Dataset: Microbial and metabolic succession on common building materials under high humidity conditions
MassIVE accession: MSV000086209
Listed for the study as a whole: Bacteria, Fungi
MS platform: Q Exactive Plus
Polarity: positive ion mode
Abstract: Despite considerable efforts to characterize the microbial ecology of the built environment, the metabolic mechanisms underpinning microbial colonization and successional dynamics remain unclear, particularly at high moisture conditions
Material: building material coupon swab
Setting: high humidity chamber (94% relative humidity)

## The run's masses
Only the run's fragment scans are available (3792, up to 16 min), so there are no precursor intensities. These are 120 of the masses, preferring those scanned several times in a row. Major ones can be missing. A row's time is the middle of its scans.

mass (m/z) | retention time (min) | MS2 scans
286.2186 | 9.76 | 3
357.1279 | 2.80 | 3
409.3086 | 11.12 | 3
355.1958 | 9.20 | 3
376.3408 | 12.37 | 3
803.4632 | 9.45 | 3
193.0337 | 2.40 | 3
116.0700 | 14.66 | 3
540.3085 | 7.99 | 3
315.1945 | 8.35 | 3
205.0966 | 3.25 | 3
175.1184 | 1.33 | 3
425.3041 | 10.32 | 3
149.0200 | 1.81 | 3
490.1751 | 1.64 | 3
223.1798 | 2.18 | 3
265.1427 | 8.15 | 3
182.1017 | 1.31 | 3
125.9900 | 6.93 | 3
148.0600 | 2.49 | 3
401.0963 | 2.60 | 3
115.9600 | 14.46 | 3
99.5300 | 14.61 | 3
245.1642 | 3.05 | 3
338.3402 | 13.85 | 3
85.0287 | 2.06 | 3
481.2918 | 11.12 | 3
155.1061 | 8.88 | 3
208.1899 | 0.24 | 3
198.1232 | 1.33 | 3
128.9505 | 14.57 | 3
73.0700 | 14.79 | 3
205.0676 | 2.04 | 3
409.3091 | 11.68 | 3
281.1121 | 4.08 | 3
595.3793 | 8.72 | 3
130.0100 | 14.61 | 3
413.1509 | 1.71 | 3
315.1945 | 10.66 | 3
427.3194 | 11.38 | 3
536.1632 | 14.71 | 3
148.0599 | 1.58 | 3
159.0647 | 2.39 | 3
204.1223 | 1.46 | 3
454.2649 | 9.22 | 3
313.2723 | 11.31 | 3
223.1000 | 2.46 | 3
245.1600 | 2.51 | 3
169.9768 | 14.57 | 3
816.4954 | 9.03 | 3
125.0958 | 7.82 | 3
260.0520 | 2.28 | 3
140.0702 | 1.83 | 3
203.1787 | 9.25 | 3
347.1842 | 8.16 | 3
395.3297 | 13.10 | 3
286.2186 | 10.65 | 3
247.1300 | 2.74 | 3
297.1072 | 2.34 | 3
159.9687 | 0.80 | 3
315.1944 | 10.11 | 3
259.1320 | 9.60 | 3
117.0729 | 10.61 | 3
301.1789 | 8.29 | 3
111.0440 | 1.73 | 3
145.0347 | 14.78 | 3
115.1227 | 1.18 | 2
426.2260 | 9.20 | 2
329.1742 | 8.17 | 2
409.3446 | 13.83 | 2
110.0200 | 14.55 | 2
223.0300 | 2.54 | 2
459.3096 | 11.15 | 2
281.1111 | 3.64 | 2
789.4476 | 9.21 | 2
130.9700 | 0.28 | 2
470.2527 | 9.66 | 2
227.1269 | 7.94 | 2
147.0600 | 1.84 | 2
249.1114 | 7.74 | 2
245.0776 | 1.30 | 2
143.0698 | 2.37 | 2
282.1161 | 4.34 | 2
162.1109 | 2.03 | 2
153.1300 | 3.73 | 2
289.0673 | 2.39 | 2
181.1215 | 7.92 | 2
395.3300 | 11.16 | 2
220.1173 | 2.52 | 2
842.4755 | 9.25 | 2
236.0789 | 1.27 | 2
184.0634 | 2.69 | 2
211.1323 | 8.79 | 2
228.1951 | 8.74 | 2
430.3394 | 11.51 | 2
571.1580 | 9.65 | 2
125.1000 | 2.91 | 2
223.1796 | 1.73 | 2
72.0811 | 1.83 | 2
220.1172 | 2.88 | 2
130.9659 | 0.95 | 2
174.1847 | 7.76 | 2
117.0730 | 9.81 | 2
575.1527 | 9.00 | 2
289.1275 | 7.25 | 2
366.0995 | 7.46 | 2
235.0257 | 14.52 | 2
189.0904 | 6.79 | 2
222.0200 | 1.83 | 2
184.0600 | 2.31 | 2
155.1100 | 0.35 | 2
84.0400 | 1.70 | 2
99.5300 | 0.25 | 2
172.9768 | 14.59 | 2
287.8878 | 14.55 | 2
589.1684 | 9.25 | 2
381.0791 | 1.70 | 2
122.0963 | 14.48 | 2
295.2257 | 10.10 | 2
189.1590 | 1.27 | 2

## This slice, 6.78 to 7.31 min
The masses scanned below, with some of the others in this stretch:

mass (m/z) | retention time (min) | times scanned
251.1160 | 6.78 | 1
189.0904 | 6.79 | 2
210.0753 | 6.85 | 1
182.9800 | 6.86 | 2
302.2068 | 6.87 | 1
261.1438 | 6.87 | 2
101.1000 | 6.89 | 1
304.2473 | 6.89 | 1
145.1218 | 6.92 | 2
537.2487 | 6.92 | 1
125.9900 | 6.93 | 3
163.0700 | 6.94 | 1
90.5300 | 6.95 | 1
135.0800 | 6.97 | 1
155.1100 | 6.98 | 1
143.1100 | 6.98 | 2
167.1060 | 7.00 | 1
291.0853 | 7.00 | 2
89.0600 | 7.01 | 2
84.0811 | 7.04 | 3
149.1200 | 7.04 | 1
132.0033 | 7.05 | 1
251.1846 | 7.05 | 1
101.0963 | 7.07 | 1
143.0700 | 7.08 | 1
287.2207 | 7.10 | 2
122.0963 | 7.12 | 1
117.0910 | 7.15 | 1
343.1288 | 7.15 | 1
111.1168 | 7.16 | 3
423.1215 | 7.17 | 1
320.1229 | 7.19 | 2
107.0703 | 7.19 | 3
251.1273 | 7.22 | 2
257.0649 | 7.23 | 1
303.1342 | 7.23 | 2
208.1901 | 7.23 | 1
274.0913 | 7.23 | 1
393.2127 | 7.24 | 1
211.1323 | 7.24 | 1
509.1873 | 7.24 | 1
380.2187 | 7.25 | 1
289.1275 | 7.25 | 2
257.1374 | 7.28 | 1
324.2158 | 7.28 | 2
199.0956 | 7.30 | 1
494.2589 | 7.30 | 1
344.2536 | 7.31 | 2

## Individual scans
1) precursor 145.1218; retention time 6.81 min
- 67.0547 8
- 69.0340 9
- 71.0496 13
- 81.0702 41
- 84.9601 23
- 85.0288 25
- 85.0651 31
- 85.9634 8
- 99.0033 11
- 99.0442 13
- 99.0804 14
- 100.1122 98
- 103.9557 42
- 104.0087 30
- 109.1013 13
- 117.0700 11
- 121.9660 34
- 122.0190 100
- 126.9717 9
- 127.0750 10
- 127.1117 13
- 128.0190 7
Ion C8H17O2+, likely [M+H]+ of C8H16O2; structure open. Some main peaks are unassigned, so the spectrum may be mixed.

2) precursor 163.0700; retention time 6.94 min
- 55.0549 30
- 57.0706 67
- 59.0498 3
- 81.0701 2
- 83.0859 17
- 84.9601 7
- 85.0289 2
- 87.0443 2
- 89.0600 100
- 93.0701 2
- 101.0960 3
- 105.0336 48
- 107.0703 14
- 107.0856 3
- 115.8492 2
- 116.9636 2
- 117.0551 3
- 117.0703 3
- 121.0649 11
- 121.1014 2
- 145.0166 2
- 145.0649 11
Fragments with one fitting formula: 107.0703 C4H11O3+, 89.0600 C4H9O2+. No confident formula. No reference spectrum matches.

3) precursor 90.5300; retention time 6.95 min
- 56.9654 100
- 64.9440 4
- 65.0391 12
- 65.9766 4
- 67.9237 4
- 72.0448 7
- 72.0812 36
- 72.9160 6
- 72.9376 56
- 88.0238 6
No confident formula. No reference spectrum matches.

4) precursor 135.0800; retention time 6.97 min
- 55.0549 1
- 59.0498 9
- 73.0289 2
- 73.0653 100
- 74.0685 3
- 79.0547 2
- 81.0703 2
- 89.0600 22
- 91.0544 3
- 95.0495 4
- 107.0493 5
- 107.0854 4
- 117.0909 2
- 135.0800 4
Composition C9H11O+; not identified further.

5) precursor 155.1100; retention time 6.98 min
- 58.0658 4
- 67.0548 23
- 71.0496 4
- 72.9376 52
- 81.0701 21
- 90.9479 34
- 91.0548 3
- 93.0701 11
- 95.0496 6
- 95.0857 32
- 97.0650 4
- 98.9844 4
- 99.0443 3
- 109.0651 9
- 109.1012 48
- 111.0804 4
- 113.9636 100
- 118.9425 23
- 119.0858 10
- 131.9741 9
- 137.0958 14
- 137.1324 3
No confident formula. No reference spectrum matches.

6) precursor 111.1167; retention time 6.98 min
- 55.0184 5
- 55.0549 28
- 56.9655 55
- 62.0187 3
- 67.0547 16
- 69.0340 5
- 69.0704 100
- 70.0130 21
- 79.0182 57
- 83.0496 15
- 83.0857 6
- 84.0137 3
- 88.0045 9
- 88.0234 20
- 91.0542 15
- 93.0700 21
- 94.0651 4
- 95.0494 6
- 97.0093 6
Composition C8H15+; not identified further. This scan alone may not settle the call.

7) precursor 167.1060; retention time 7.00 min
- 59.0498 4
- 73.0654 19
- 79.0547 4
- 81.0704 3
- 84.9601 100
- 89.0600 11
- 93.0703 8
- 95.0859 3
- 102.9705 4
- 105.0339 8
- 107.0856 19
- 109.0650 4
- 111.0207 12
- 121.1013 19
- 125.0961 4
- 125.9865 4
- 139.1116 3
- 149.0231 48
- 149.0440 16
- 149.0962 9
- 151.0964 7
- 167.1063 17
Ion C10H15O2+, likely [M+H]+ of C10H14O2; structure open. Some main peaks are unassigned, so the spectrum may be mixed.

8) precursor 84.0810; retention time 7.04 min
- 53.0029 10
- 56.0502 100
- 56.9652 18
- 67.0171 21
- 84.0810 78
Ion formula probably C5H10N+.
Peak assignments:
  84.0810: C5H10N+ (precursor)
  56.0502: C3H6N+ (C2H4 lost)
Ranked candidates for C5H9N [M+H]+:
  34% Pentanenitrile, CCCCC#N
  66% not listed

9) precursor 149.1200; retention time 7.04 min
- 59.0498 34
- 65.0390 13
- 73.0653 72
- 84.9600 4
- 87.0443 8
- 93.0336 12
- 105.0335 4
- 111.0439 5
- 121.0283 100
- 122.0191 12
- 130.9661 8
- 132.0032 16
No confident formula. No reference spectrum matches.

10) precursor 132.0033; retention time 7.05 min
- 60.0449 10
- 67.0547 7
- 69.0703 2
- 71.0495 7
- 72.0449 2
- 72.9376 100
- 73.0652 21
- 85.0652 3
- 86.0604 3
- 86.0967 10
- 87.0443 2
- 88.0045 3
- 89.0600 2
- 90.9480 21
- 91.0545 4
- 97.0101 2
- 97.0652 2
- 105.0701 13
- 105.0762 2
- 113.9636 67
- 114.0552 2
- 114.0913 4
No confident formula. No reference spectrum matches.

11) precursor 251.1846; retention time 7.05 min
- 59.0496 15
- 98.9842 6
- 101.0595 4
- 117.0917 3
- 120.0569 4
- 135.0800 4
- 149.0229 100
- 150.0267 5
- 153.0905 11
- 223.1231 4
Ion formula probably C12H27O5+. This spectrum alone may not be enough to confirm it. Some main peaks are unassigned, so the spectrum may be mixed.

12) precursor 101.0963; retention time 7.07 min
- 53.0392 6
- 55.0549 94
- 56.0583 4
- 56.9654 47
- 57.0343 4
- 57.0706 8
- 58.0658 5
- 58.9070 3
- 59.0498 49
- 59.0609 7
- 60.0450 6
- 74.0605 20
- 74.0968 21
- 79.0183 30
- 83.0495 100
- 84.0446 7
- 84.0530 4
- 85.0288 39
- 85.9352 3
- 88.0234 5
Composition C6H13O+; not identified further. This scan alone may not settle the call. Some main peaks are unassigned, so the spectrum may be mixed.

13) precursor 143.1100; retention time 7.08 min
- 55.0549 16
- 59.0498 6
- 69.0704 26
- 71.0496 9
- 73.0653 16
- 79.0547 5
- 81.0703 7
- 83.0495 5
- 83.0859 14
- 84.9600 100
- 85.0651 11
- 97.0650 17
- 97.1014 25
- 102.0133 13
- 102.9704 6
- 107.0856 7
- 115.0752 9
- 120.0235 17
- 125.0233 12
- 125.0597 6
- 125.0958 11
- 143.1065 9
No confident formula. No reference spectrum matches.

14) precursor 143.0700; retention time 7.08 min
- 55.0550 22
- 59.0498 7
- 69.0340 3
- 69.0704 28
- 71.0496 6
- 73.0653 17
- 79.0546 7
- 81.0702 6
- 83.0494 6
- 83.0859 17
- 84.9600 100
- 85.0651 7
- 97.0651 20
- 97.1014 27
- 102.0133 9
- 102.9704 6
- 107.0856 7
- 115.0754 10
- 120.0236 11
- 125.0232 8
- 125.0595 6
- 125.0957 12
Ion C7H11O3+, likely [M+H]+ of C7H10O3; structure open. Some main peaks are unassigned, so the spectrum may be mixed.

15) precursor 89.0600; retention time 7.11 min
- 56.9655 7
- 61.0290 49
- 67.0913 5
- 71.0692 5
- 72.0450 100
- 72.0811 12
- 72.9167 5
Mass differences fit C2H4 to 61.0290. Fragments with one fitting formula: 61.0290 C2H5O2+. No confident formula. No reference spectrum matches.

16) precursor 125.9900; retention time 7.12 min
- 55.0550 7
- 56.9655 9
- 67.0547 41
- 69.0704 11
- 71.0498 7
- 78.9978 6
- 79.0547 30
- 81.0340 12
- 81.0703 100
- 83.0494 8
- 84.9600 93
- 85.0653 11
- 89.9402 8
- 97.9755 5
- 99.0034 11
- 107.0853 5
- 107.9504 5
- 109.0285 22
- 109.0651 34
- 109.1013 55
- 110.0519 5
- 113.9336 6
No confident formula. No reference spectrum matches.

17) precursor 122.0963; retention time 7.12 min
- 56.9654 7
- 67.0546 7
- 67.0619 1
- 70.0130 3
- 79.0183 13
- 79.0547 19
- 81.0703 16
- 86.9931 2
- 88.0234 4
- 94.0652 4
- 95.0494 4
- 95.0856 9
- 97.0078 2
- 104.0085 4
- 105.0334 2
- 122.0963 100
Composition C8H12N+; not identified further. This scan alone may not settle the call.
Peak assignments:
  122.0963: C8H12N+ (precursor)
  95.0856: C7H11+ (HCN lost)
  94.0652: C6H8N+ (C2H4 lost)
  81.0703: C6H9+ (C2H3N lost)
  79.0547: C6H7+ (C2H5N lost)
  67.0546: C5H7+ (C3H5N lost)

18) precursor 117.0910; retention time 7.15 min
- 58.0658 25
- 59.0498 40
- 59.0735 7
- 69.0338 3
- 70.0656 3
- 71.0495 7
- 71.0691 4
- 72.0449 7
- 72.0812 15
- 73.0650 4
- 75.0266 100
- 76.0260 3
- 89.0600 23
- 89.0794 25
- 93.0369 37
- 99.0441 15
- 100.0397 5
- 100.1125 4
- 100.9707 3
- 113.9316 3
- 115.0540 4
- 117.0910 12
Ion C6H13O2+, likely [M+H]+ of C6H12O2; structure open. Some main peaks are unassigned, so the spectrum may be mixed.

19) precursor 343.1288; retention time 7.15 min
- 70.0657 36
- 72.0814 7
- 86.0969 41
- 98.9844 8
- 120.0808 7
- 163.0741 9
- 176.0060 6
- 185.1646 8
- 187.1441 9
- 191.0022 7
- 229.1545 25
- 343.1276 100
Fragments with one fitting formula: 120.0808 C8H10N+, 86.0969 C5H12N+, 70.0657 C4H8N+. No confident formula. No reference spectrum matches.

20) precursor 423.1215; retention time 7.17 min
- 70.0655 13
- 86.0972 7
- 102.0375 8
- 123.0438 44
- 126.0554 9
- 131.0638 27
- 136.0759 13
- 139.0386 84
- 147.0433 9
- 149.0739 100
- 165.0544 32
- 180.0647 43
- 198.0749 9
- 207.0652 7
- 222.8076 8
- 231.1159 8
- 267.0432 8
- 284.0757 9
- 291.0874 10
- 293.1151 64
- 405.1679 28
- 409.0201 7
Fragments with one fitting formula: 139.0386 C7H7O3+, 136.0759 C8H10NO+, 126.0554 C6H8NO2+, 123.0438 C7H7O2+, 70.0655 C4H8N+. No confident formula. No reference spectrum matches.

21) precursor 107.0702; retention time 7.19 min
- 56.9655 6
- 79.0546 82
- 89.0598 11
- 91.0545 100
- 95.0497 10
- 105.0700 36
Composition C4H11O3+; not identified further. This scan alone may not settle the call. Some main peaks are unassigned, so the spectrum may be mixed.

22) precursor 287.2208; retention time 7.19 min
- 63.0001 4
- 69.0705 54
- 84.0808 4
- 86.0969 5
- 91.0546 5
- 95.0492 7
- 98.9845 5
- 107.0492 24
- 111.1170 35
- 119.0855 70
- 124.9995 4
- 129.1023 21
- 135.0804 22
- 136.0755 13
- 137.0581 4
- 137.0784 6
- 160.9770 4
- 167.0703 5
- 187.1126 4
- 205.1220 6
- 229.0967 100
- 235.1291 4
Fragments with one fitting formula: 111.1170 C8H15+. No confident formula. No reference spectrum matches.

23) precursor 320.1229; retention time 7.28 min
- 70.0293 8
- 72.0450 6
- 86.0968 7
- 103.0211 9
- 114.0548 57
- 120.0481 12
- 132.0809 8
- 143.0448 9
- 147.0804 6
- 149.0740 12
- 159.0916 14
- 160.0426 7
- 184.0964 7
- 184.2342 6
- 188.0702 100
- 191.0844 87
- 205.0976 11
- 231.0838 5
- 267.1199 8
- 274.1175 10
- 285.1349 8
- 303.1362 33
Tentatively aspartyltryptophan, NC(CC(=O)O)C(=O)NC(Cc1c[nH]c2ccccc12)C(=O)O or a related isomer (C15H17N3O5, [M+H]+). Class: Carboxylic acids and derivatives.
Peak assignments:
  274.1175: C14H16N3O3+ (CH2O2 lost)
  205.0976: C11H13N2O2+ (C4H5NO3 lost)
  188.0702: C11H10NO2+ (C4H8N2O3 lost)
  184.0964: C9H14NO3+ (C6H4N2O2 lost)
  159.0916: C10H11N2+ (C5H7NO5 lost)
  147.0804: C10H11O+ (C5H7N3O4 lost)
  143.0448: C5H7N2O3+ (C10H11NO2 lost)
  132.0809: C9H10N+ (C6H8N2O5 lost)
  114.0548: C5H8NO2+
  86.0968: C5H12N+
  72.0450: C3H6NO+
  70.0293: C3H4NO+
Ranked candidates for C15H17N3O5 [M+H]+:
  12% aspartyltryptophan, NC(CC(=O)O)C(=O)NC(Cc1c[nH]c2ccccc12)C(=O)O
  7% NC(CC(=O)NC(Cc1c[nH]c2ccccc12)C(=O)O)C(=O)O
  81% not listed

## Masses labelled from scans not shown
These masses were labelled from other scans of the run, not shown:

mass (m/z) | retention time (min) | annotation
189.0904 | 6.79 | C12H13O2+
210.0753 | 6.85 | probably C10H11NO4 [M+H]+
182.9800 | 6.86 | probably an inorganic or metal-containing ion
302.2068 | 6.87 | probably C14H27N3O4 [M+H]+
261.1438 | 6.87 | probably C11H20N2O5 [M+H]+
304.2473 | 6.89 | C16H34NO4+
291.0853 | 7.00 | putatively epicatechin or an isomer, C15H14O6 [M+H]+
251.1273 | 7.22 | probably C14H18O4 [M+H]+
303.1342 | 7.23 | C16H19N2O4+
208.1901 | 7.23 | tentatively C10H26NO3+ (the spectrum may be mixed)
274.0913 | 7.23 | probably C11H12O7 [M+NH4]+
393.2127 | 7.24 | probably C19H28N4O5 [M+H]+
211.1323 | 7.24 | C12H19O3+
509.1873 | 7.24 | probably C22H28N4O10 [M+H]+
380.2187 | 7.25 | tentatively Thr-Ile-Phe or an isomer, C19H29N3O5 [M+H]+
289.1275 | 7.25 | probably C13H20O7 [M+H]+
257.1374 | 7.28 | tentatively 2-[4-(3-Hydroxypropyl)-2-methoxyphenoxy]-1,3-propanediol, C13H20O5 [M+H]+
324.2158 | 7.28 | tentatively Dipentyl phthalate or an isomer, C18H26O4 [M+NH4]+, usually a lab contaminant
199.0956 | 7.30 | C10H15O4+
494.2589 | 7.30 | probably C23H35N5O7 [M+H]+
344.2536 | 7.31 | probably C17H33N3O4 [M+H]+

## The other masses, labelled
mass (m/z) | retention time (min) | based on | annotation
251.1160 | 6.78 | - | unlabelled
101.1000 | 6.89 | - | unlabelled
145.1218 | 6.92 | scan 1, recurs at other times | probably C8H16O2 [M+H]+ (the spectrum may be mixed) (perhaps background, or a peak's tail)
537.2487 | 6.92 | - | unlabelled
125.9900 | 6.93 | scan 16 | unlabelled
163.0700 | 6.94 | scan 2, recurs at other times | unlabelled (perhaps background, or a peak's tail)
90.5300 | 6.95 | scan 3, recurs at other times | unlabelled (perhaps background, or a peak's tail)
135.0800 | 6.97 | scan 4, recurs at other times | probably C9H11O+ (perhaps background, or a peak's tail)
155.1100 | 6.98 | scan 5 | unlabelled
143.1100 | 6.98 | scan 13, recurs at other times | unlabelled (perhaps background, or a peak's tail)
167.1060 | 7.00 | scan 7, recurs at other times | probably C10H14O2 [M+H]+ (the spectrum may be mixed) (perhaps background, or a peak's tail)
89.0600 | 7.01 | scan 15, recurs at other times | unlabelled (perhaps background, or a peak's tail)
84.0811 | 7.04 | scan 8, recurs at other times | tentatively C5H10N+ (perhaps background, or a peak's tail)
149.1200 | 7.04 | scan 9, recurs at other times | unlabelled (perhaps background, or a peak's tail)
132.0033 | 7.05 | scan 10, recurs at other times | unlabelled (perhaps background, or a peak's tail)
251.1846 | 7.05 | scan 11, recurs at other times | tentatively C12H27O5+ (the spectrum may be mixed) (perhaps background, or a peak's tail)
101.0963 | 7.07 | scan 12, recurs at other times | probably C6H13O+ (the spectrum may be mixed) (perhaps background, or a peak's tail)
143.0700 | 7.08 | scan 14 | probably C7H10O3 [M+H]+ (the spectrum may be mixed)
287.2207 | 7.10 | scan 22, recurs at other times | unlabelled (perhaps background, or a peak's tail)
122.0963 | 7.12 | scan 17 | probably C8H12N+
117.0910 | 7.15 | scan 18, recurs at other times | probably C6H12O2 [M+H]+ (the spectrum may be mixed) (perhaps background, or a peak's tail)
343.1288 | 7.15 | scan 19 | unlabelled
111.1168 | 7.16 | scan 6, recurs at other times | probably C8H15+ (perhaps background, or a peak's tail)
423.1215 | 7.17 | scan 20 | unlabelled
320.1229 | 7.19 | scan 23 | tentatively aspartyltryptophan or an isomer, C15H17N3O5 [M+H]+
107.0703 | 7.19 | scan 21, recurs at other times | probably C4H11O3+ (the spectrum may be mixed) (perhaps background, or a peak's tail)
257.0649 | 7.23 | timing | probably [M+H]+ of the molecule that gives 274.0913 (C11H12O7)

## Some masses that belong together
- At 7.23 min, 2 masses probably come from one molecule, C11H12O7: 274.0913 [M+NH4]+ and 257.0649 [M+H]+.